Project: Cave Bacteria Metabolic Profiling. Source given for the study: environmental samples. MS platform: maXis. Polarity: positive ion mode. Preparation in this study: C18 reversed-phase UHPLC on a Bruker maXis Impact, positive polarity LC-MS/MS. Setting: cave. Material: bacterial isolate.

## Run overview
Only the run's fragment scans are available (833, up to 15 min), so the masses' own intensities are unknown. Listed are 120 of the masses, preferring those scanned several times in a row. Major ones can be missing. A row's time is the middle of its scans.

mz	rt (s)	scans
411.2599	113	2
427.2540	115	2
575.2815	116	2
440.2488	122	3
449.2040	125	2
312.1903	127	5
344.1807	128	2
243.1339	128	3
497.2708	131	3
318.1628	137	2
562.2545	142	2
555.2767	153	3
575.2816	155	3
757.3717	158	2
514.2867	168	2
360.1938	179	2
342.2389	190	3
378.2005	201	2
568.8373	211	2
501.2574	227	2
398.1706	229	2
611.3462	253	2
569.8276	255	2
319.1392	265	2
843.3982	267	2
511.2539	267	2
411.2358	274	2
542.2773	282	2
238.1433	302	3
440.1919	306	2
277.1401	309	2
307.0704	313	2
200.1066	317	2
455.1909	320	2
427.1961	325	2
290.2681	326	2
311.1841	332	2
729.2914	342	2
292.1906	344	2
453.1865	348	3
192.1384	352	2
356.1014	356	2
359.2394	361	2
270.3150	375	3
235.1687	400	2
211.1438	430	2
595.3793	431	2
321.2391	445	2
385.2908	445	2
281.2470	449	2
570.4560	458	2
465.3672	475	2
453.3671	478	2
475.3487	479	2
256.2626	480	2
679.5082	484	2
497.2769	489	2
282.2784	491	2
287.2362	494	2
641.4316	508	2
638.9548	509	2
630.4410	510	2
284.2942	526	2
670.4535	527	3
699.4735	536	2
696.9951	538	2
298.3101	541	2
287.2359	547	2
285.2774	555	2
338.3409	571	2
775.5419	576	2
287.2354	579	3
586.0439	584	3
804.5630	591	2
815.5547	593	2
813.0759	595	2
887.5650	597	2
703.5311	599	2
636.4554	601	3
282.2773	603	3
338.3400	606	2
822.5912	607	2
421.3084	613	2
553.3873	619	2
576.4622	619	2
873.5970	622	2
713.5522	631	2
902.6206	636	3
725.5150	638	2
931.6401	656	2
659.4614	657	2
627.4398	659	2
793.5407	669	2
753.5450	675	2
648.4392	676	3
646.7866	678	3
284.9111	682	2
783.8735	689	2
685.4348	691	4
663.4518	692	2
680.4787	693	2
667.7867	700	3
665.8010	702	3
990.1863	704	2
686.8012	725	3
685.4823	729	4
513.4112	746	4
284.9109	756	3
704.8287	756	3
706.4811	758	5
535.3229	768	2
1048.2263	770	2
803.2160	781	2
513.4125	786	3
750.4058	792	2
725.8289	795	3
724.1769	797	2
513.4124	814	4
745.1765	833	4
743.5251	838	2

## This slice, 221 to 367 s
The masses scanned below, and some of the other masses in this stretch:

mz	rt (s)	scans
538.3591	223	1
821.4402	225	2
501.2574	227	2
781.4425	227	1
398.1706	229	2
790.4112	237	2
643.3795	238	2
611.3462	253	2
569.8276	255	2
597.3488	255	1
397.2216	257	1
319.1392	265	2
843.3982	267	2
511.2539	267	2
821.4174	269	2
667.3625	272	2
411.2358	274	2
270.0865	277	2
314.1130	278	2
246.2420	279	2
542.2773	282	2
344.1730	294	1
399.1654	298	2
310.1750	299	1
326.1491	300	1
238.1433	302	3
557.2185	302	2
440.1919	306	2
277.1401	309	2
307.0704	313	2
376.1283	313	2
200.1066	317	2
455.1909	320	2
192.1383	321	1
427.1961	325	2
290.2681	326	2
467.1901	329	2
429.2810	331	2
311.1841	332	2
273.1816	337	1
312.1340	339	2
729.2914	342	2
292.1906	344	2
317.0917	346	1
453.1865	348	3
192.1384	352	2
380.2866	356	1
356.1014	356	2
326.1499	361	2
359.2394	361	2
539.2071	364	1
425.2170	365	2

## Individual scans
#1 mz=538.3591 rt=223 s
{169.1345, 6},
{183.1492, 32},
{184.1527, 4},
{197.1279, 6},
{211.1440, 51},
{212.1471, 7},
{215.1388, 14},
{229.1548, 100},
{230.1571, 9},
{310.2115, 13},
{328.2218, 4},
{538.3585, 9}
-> Likely formula C27H47N5O6 ([M+H]+, ion C27H48N5O6+). This scan alone may not settle the call. (p = 0.91).
Annotated peaks: 538.3585 C27H48N5O6+ (precursor); 229.1548 C11H21N2O3+; 215.1388 C10H19N2O3+; 211.1440 C11H19N2O2+; 197.1279 C10H17N2O2+; 183.1492 C10H19N2O+; 169.1345 C9H17N2O+

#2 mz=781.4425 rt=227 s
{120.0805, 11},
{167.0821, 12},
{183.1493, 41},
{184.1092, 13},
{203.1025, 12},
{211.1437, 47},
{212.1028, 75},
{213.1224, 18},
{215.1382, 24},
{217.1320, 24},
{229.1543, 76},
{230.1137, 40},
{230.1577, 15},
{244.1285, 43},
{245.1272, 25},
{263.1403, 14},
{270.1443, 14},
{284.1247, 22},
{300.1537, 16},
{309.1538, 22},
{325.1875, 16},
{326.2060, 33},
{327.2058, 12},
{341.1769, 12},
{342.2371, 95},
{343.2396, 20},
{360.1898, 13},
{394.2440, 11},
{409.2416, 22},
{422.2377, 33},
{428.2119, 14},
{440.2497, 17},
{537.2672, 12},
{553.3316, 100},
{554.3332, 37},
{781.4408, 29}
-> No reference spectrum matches. Formula: undetermined.

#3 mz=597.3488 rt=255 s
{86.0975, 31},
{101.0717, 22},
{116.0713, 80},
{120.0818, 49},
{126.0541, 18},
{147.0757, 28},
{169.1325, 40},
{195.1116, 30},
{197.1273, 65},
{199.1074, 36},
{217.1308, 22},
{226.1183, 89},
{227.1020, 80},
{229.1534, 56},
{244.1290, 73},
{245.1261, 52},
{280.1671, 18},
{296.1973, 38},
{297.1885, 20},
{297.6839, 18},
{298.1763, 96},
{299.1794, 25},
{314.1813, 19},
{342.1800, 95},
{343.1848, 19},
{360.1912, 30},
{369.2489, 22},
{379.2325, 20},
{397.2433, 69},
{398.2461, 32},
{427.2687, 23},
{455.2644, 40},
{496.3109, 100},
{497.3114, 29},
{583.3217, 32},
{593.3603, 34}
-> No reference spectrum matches. Formula: undetermined. Fragments with one fitting formula: 116.0713 C5H10NO2+, 101.0717 C4H9N2O+, 86.0975 C5H12N+. Often a marker: 86.0975 (leucine or isoleucine immonium); isomers are possible.

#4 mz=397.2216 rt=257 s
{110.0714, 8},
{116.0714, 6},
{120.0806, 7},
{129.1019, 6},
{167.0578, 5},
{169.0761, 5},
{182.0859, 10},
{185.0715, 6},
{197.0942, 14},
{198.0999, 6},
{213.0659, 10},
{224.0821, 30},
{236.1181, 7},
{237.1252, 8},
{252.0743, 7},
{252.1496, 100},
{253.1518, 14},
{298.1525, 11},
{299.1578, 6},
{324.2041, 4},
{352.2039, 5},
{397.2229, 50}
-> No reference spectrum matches. Tentative formulas, best first: C22H29N4O3+, score 0.23. Fragments with one fitting formula: 116.0714 C5H10NO2+.

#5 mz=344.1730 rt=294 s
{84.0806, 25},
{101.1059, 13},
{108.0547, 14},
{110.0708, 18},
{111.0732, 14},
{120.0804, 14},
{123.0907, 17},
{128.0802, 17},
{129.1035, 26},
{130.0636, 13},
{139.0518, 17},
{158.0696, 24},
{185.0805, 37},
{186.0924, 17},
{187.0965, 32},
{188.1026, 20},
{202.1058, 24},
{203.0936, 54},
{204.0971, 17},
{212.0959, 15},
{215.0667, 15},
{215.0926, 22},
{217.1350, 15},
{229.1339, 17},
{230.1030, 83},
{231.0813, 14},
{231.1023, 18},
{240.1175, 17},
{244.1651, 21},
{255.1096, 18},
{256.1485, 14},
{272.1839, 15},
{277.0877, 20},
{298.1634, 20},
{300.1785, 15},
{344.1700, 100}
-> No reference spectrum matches. Tentative formulas, best first: C15H27N3O4P+, score 0.15; C17H22N5O3+, score 0.08. Fragments with one fitting formula: 101.1059 C5H13N2+, 84.0806 C5H10N+. Often a marker: 84.0806 (lysine or pipecolate immonium); isomers are possible.

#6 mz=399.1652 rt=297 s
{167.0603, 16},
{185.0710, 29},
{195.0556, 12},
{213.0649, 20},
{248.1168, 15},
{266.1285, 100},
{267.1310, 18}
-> Likely formula C20H22N4O5 ([M+H]+, ion C20H23N4O5+). (p = 0.99).
Ranked candidates for C20H22N4O5 [M+H]+: CC(C)C(NC(=O)c1cc2c(cn1)[nH]c1ccccc12)C(=O)NC(CO)C(=O)O (in silico) (0.20); something else (0.80)
Annotated peaks: 266.1285 C16H16N3O+; 248.1168 C16H14N3+; 213.0649 C12H9N2O2+; 195.0556 C12H7N2O+; 185.0710 C11H9N2O+; 167.0603 C11H7N2+

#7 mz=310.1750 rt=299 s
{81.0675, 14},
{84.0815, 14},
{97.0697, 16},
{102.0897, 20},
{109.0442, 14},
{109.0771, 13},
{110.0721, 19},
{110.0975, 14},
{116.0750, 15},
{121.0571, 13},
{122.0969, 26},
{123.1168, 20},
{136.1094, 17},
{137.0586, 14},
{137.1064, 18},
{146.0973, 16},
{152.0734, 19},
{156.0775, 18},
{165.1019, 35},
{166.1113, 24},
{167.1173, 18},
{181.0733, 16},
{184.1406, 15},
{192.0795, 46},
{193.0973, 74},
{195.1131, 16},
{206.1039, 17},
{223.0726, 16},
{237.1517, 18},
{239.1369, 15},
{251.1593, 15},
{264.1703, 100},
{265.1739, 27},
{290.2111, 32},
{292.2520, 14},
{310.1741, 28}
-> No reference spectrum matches. Tentative formulas, best first: C15H24N3O4+, score 0.62. The first would be C15H23N3O4 as [M+H]+. Under C15H24N3O4+: peaks explained: 264.1703 C14H22N3O2+, 239.1369 C12H19N2O3+, 223.0726 C10H11N2O4+, 195.1131 C10H15N2O2+, 193.0973 C10H13N2O2+, 192.0795 C14H10N+, 167.1173 C9H15N2O+, 165.1019 C9H13N2O+, 156.0775 C6H10N3O2+, 146.0973 C10H12N+, 137.1064 C8H13N2+, 136.1094 C4H14N3O2+, 123.1168 C9H15+, 122.0969 C8H12N+, 110.0975 C7H12N+, 110.0721 C5H8N3+, 109.0771 C6H9N2+, 102.0897 C5H12NO+, 84.0815 C5H10N+. Precursor loses CH2O2 to 264.1703.

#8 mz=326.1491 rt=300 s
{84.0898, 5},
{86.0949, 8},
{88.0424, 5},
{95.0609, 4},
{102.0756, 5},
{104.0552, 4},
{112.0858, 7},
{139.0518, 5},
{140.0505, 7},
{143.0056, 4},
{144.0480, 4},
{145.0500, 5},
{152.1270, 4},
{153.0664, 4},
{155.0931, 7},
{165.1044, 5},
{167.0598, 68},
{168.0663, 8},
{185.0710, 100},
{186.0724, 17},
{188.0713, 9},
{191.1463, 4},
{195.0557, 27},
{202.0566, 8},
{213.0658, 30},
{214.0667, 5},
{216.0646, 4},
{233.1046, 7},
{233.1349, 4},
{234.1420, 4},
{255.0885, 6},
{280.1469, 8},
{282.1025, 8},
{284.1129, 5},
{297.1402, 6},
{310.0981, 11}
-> Likely formula C18H19N3O3 ([M+H]+, ion C18H20N3O3+). (p = 0.98).
Ranked candidates for C18H19N3O3 [M+H]+: CCC(C)C(NC(=O)c1cc2c(cn1)[nH]c1ccccc12)C(=O)O (0.19); CC(C)CC(NC(=O)c1cc2c(cn1)[nH]c1ccccc12)C(=O)O (0.19); something else (0.62)
Annotated peaks: 280.1469 C17H18N3O+ (loss of CH2O2); 216.0646 C12H10NO3+; 213.0658 C12H9N2O2+; 195.0557 C12H7N2O+; 188.0713 C11H10NO2+; 185.0710 C11H9N2O+; 168.0663 C8H10NO3+; 167.0598 C11H7N2+; 153.0664 C7H9N2O2+; 140.0505 C10H6N+; 139.0518 C6H7N2O2+; 112.0858 C5H10N3+; 95.0609 C5H7N2+; 86.0949 C5H12N+

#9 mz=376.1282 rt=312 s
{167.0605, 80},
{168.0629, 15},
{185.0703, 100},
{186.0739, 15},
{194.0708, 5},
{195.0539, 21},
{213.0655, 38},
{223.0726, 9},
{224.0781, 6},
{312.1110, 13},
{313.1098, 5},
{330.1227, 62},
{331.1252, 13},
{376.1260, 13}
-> Likely formula C21H17N3O4 ([M+H]+, ion C21H18N3O4+). (p = 0.98).
Ranked candidates for C21H17N3O4 [M+H]+: O=C(NC(Cc1ccc(O)cc1)C(=O)O)c1cc2c(cn1)[nH]c1ccccc12 (0.17); O=C(NC(Cc1ccc(O)cc1)C(=O)O)c1nccc2c1[nH]c1ccccc12 (in silico) (0.16); something else (0.67)
Annotated peaks: 376.1260 C21H18N3O4+ (precursor); 330.1227 C20H16N3O2+ (loss of CH2O2); 223.0726 C10H11N2O4+; 213.0655 C12H9N2O2+; 195.0539 C12H7N2O+; 194.0708 C12H8N3+; 185.0703 C11H9N2O+; 167.0605 C11H7N2+

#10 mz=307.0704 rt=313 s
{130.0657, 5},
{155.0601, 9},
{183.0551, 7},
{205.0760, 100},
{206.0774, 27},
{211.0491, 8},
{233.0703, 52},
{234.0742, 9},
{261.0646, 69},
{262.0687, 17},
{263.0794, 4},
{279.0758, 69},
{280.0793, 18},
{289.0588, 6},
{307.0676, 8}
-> Likely formula C17H10N2O4 ([M+H]+, ion C17H11N2O4+). (p = 0.98). Class: Harmala alkaloids.
Ranked candidates for C17H10N2O4 [M+H]+: O=C(O)c1cc2c([nH]c3ccccc32)c(C(=O)c2ccco2)n1 (in silico) (0.14); O=Cc1ccc(-c2nc(C(=O)O)cc3c2[nH]c2ccccc23)o1 (in silico) (0.03); something else (0.83)
Annotated peaks: 289.0588 C17H9N2O3+ (loss of H2O); 279.0758 C16H11N2O3+ (loss of CO); 263.0794 C16H11N2O2+ (loss of CO2); 261.0646 C16H9N2O2+ (loss of CH2O2); 233.0703 C15H9N2O+ (loss of C2H2O3); 211.0491 C12H7N2O2+ (loss of C5H4O2); 205.0760 C14H9N2+; 183.0551 C11H7N2O+; 155.0601 C10H7N2+

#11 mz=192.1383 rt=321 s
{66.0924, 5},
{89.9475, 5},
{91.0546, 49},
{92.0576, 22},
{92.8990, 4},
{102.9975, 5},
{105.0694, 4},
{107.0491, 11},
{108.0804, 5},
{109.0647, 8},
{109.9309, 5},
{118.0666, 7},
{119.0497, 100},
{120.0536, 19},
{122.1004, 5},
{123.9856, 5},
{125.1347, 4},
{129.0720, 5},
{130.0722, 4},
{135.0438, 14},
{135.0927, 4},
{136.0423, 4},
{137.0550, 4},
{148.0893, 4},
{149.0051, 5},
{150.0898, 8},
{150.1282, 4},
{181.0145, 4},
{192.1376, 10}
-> Ion formula C12H18NO+; adduct and structure open. (p = 1.00).
Annotated peaks: 192.1376 C12H18NO+ (precursor); 150.1282 C10H16N+ (loss of C2H2O); 150.0898 C9H12NO+ (loss of C3H6); 119.0497 C8H7O+ (loss of C4H11N); 118.0666 C8H8N+ (loss of C4H10O); 109.0647 C7H9O+ (loss of C5H9N); 108.0804 C7H10N+ (loss of C5H8O); 107.0491 C7H7O+ (loss of C5H11N); 105.0694 C8H9+ (loss of C4H9NO); 91.0546 C7H7+

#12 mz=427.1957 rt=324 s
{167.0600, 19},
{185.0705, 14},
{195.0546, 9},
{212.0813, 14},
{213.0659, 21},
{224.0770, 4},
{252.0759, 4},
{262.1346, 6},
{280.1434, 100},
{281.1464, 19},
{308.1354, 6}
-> Likely formula C22H26N4O5 ([M+H]+, ion C22H27N4O5+). (p = 0.94).
Annotated peaks: 280.1434 C17H18N3O+; 262.1346 C17H16N3+; 252.0759 C14H10N3O2+; 213.0659 C12H9N2O2+; 212.0813 C12H10N3O+; 195.0546 C12H7N2O+; 185.0705 C11H9N2O+; 167.0600 C11H7N2+

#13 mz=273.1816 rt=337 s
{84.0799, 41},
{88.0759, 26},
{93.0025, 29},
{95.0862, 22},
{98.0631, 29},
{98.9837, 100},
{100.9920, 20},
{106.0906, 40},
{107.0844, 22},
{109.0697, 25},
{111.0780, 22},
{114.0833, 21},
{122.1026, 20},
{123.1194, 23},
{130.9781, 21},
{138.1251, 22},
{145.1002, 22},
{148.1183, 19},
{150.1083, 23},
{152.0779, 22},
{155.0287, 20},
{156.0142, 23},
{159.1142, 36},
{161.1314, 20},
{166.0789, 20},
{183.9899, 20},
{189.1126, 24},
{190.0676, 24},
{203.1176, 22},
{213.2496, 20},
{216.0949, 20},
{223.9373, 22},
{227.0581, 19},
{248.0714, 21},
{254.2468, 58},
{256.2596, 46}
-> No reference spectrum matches. Formula: undetermined. Fragments with one fitting formula: 95.0862 C7H11+, 88.0759 C4H10NO+, 84.0799 C5H10N+. Often a marker: 84.0799 (lysine or pipecolate immonium); isomers are possible.

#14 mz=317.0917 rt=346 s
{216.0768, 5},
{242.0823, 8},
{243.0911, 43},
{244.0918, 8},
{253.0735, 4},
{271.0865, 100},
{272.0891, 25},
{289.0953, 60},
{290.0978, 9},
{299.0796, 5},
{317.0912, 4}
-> Likely formula C19H12N2O3 ([M+H]+, ion C19H13N2O3+). (p = 0.93).
Ranked candidates for C19H12N2O3 [M+H]+: 1-benzoyl-9H-pyrido[3,4-b]indole-3-carboxylic acid, O=C(O)c1cc2c([nH]c3ccccc32)c(C(=O)c2ccccc2)n1 (0.16); something else (0.84)
Annotated peaks: 317.0912 C19H13N2O3+ (precursor); 299.0796 C19H11N2O2+ (loss of H2O); 289.0953 C18H13N2O2+ (loss of CO); 271.0865 C18H11N2O+ (loss of CH2O2); 243.0911 C17H11N2+ (loss of C2H2O3)

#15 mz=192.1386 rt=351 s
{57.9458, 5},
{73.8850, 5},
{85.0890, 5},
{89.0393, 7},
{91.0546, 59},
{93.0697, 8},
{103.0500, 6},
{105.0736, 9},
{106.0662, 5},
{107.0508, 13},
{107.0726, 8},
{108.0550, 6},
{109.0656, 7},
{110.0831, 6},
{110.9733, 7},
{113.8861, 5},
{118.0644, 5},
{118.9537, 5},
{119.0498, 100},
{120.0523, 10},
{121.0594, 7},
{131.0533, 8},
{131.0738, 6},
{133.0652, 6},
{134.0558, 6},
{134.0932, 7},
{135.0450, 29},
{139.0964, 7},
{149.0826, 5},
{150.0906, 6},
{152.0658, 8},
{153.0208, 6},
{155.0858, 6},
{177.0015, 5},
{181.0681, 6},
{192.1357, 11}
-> Ion formula C12H18NO+; adduct and structure open. (p = 0.99). Class: Benzene and substituted derivatives.
Annotated peaks: 150.0906 C9H12NO+ (loss of C3H6); 133.0652 C9H9O+ (loss of C3H9N); 119.0498 C8H7O+ (loss of C4H11N); 118.0644 C8H8N+ (loss of C4H10O); 109.0656 C7H9O+ (loss of C5H9N); 107.0508 C7H7O+ (loss of C5H11N); 106.0662 C7H8N+ (loss of C5H10O); 93.0697 C7H9+ (loss of C5H9NO); 91.0546 C7H7+; 89.0393 C7H5+

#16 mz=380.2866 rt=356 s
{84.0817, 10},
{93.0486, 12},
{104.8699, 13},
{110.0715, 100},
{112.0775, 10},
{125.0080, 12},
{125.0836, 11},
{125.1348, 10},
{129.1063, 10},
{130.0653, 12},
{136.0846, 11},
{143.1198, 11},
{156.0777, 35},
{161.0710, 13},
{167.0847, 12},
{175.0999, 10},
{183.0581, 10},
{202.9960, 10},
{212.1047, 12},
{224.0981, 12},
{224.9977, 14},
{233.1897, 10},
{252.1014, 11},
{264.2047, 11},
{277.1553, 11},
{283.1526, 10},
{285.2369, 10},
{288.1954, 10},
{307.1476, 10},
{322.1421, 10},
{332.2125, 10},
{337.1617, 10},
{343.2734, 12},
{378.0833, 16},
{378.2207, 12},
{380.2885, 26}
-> Tentatively His-C15:0, CCCCCCCCCCCCCCC(=O)NC(Cc1ncc[nH]1)C(=O)O or a related isomer (C21H37N3O3, [M+H]+). This scan alone may not settle the call. (p = 0.52).
Ranked candidates for C21H37N3O3 [M+H]+: His-C15:0, CCCCCCCCCCCCCCC(=O)NC(Cc1ncc[nH]1)C(=O)O (0.10); something else (0.90)
Annotated peaks: 380.2885 C21H38N3O3+ (precursor); 288.1954 C18H26NO2+; 264.2047 C15H26N3O+; 233.1897 C16H25O+; 212.1047 C9H14N3O3+; 167.0847 C13H11+; 161.0710 C9H9N2O+; 156.0777 C6H10N3O2+; 143.1198 C7H15N2O+; 130.0653 C9H8N+; 110.0715 C5H8N3+; 84.0817 C5H10N+

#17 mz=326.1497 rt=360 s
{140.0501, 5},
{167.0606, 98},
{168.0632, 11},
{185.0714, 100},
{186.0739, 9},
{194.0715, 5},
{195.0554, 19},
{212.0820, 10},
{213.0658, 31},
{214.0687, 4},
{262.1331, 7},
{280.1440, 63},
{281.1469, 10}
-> Likely formula C18H19N3O3 ([M+H]+, ion C18H20N3O3+). (p = 1.00).
Ranked candidates for C18H19N3O3 [M+H]+: CCC(C)C(NC(=O)c1cc2c(cn1)[nH]c1ccccc12)C(=O)O (0.12); CCC(C)C(NC(=O)c1nccc2c1[nH]c1ccccc12)C(=O)O (in silico) (0.09); CC(C)CC(NC(=O)c1cc2c(cn1)[nH]c1ccccc12)C(=O)O (0.05); something else (0.74)
Annotated peaks: 280.1440 C17H18N3O+ (loss of CH2O2); 262.1331 C17H16N3+ (loss of CH2O2 + H2O); 213.0658 C12H9N2O2+; 212.0820 C12H10N3O+; 195.0554 C12H7N2O+; 194.0715 C12H8N3+; 185.0714 C11H9N2O+; 167.0606 C11H7N2+; 140.0501 C10H6N+

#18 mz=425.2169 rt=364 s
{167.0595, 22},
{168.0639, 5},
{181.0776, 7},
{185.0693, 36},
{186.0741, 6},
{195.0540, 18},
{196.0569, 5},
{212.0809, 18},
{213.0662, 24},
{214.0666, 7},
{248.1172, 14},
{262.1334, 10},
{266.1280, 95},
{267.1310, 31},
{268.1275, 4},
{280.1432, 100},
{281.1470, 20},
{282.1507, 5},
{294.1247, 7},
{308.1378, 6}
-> Likely formula C23H28N4O4 ([M+H]+, ion C23H29N4O4+). (p = 0.98).
Ranked candidates for C23H28N4O4 [M+H]+: CC(C)CC(NC(=O)c1cc2c(cn1)[nH]c1ccccc12)C(=O)NC(C(=O)O)C(C)C (0.22); CCC(C)C(NC(=O)c1cc2c(cn1)[nH]c1ccccc12)C(=O)NC(C(=O)O)C(C)C (0.19); something else (0.59)
Annotated peaks: 308.1378 C18H18N3O2+; 280.1432 C17H18N3O+; 268.1275 C12H18N3O4+; 266.1280 C16H16N3O+; 262.1334 C17H16N3+; 248.1172 C16H14N3+; 213.0662 C12H9N2O2+; 212.0809 C12H10N3O+; 195.0540 C12H7N2O+; 185.0693 C11H9N2O+; 181.0776 C12H9N2+; 167.0595 C11H7N2+

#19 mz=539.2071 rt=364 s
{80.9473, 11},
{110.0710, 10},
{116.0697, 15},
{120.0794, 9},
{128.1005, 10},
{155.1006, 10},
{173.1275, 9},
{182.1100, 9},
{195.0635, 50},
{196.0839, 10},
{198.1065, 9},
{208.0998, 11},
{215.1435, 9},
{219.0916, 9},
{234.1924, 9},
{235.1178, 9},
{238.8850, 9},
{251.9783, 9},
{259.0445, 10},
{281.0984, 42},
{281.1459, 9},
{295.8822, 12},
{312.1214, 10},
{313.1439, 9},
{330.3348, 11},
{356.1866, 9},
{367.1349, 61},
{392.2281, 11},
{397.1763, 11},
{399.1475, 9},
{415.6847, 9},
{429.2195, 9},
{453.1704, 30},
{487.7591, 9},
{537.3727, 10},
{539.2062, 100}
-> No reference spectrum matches. Tentative formulas, best first: C21H35N2O14+, score 0.08. Fragments with one fitting formula: 116.0697 C5H10NO2+.

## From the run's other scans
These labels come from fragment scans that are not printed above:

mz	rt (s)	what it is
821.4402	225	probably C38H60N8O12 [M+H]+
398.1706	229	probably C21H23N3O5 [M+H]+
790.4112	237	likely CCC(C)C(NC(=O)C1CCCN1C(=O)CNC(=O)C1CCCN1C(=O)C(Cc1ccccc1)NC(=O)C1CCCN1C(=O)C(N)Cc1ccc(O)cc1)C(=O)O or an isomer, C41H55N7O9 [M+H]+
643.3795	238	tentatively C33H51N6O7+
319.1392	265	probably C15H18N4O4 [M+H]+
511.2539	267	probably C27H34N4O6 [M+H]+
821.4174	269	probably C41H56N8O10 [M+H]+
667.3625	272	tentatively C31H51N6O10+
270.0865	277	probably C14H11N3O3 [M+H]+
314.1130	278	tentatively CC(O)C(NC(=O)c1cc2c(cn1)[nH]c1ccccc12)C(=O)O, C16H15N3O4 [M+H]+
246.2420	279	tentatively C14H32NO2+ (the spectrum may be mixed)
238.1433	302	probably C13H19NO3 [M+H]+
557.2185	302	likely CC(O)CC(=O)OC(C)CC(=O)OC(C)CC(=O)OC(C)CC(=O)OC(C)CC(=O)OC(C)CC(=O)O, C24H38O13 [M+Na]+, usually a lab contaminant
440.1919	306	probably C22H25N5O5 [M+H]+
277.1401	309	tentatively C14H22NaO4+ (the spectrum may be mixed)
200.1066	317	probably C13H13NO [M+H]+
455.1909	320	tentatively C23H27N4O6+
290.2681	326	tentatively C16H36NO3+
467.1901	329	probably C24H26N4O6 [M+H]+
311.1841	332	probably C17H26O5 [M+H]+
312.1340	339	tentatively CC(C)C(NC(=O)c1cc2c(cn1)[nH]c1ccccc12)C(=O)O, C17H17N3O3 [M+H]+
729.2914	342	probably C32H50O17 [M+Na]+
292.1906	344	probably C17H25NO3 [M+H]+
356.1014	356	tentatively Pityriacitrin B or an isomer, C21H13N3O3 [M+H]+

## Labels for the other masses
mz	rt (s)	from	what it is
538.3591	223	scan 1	probably C27H47N5O6 [M+H]+
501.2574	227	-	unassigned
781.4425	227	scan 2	unassigned
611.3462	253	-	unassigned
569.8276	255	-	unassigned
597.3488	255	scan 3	unassigned
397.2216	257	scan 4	unassigned
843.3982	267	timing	probably [M+Na]+ of the molecule that gives 821.4174 (C41H56N8O10)
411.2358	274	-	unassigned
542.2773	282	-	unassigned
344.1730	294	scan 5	unassigned
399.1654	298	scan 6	probably C20H22N4O5 [M+H]+
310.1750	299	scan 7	unassigned
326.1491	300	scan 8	probably C18H19N3O3 [M+H]+
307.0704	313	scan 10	probably C17H10N2O4 [M+H]+
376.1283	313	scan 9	probably C21H17N3O4 [M+H]+
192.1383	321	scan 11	C12H18NO+
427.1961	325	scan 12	probably C22H26N4O5 [M+H]+
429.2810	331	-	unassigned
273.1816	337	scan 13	unassigned
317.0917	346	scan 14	probably C19H12N2O3 [M+H]+
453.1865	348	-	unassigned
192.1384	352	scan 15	C12H18NO+
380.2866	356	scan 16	tentatively His-C15:0 or an isomer, C21H37N3O3 [M+H]+
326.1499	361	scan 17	probably C18H19N3O3 [M+H]+
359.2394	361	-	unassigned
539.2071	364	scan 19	unassigned
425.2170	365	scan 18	probably C23H28N4O4 [M+H]+

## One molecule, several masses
- At 269 s, 2 masses probably come from one molecule, C41H56N8O10: 821.4174 [M+H]+ and 843.3982 [M+Na]+.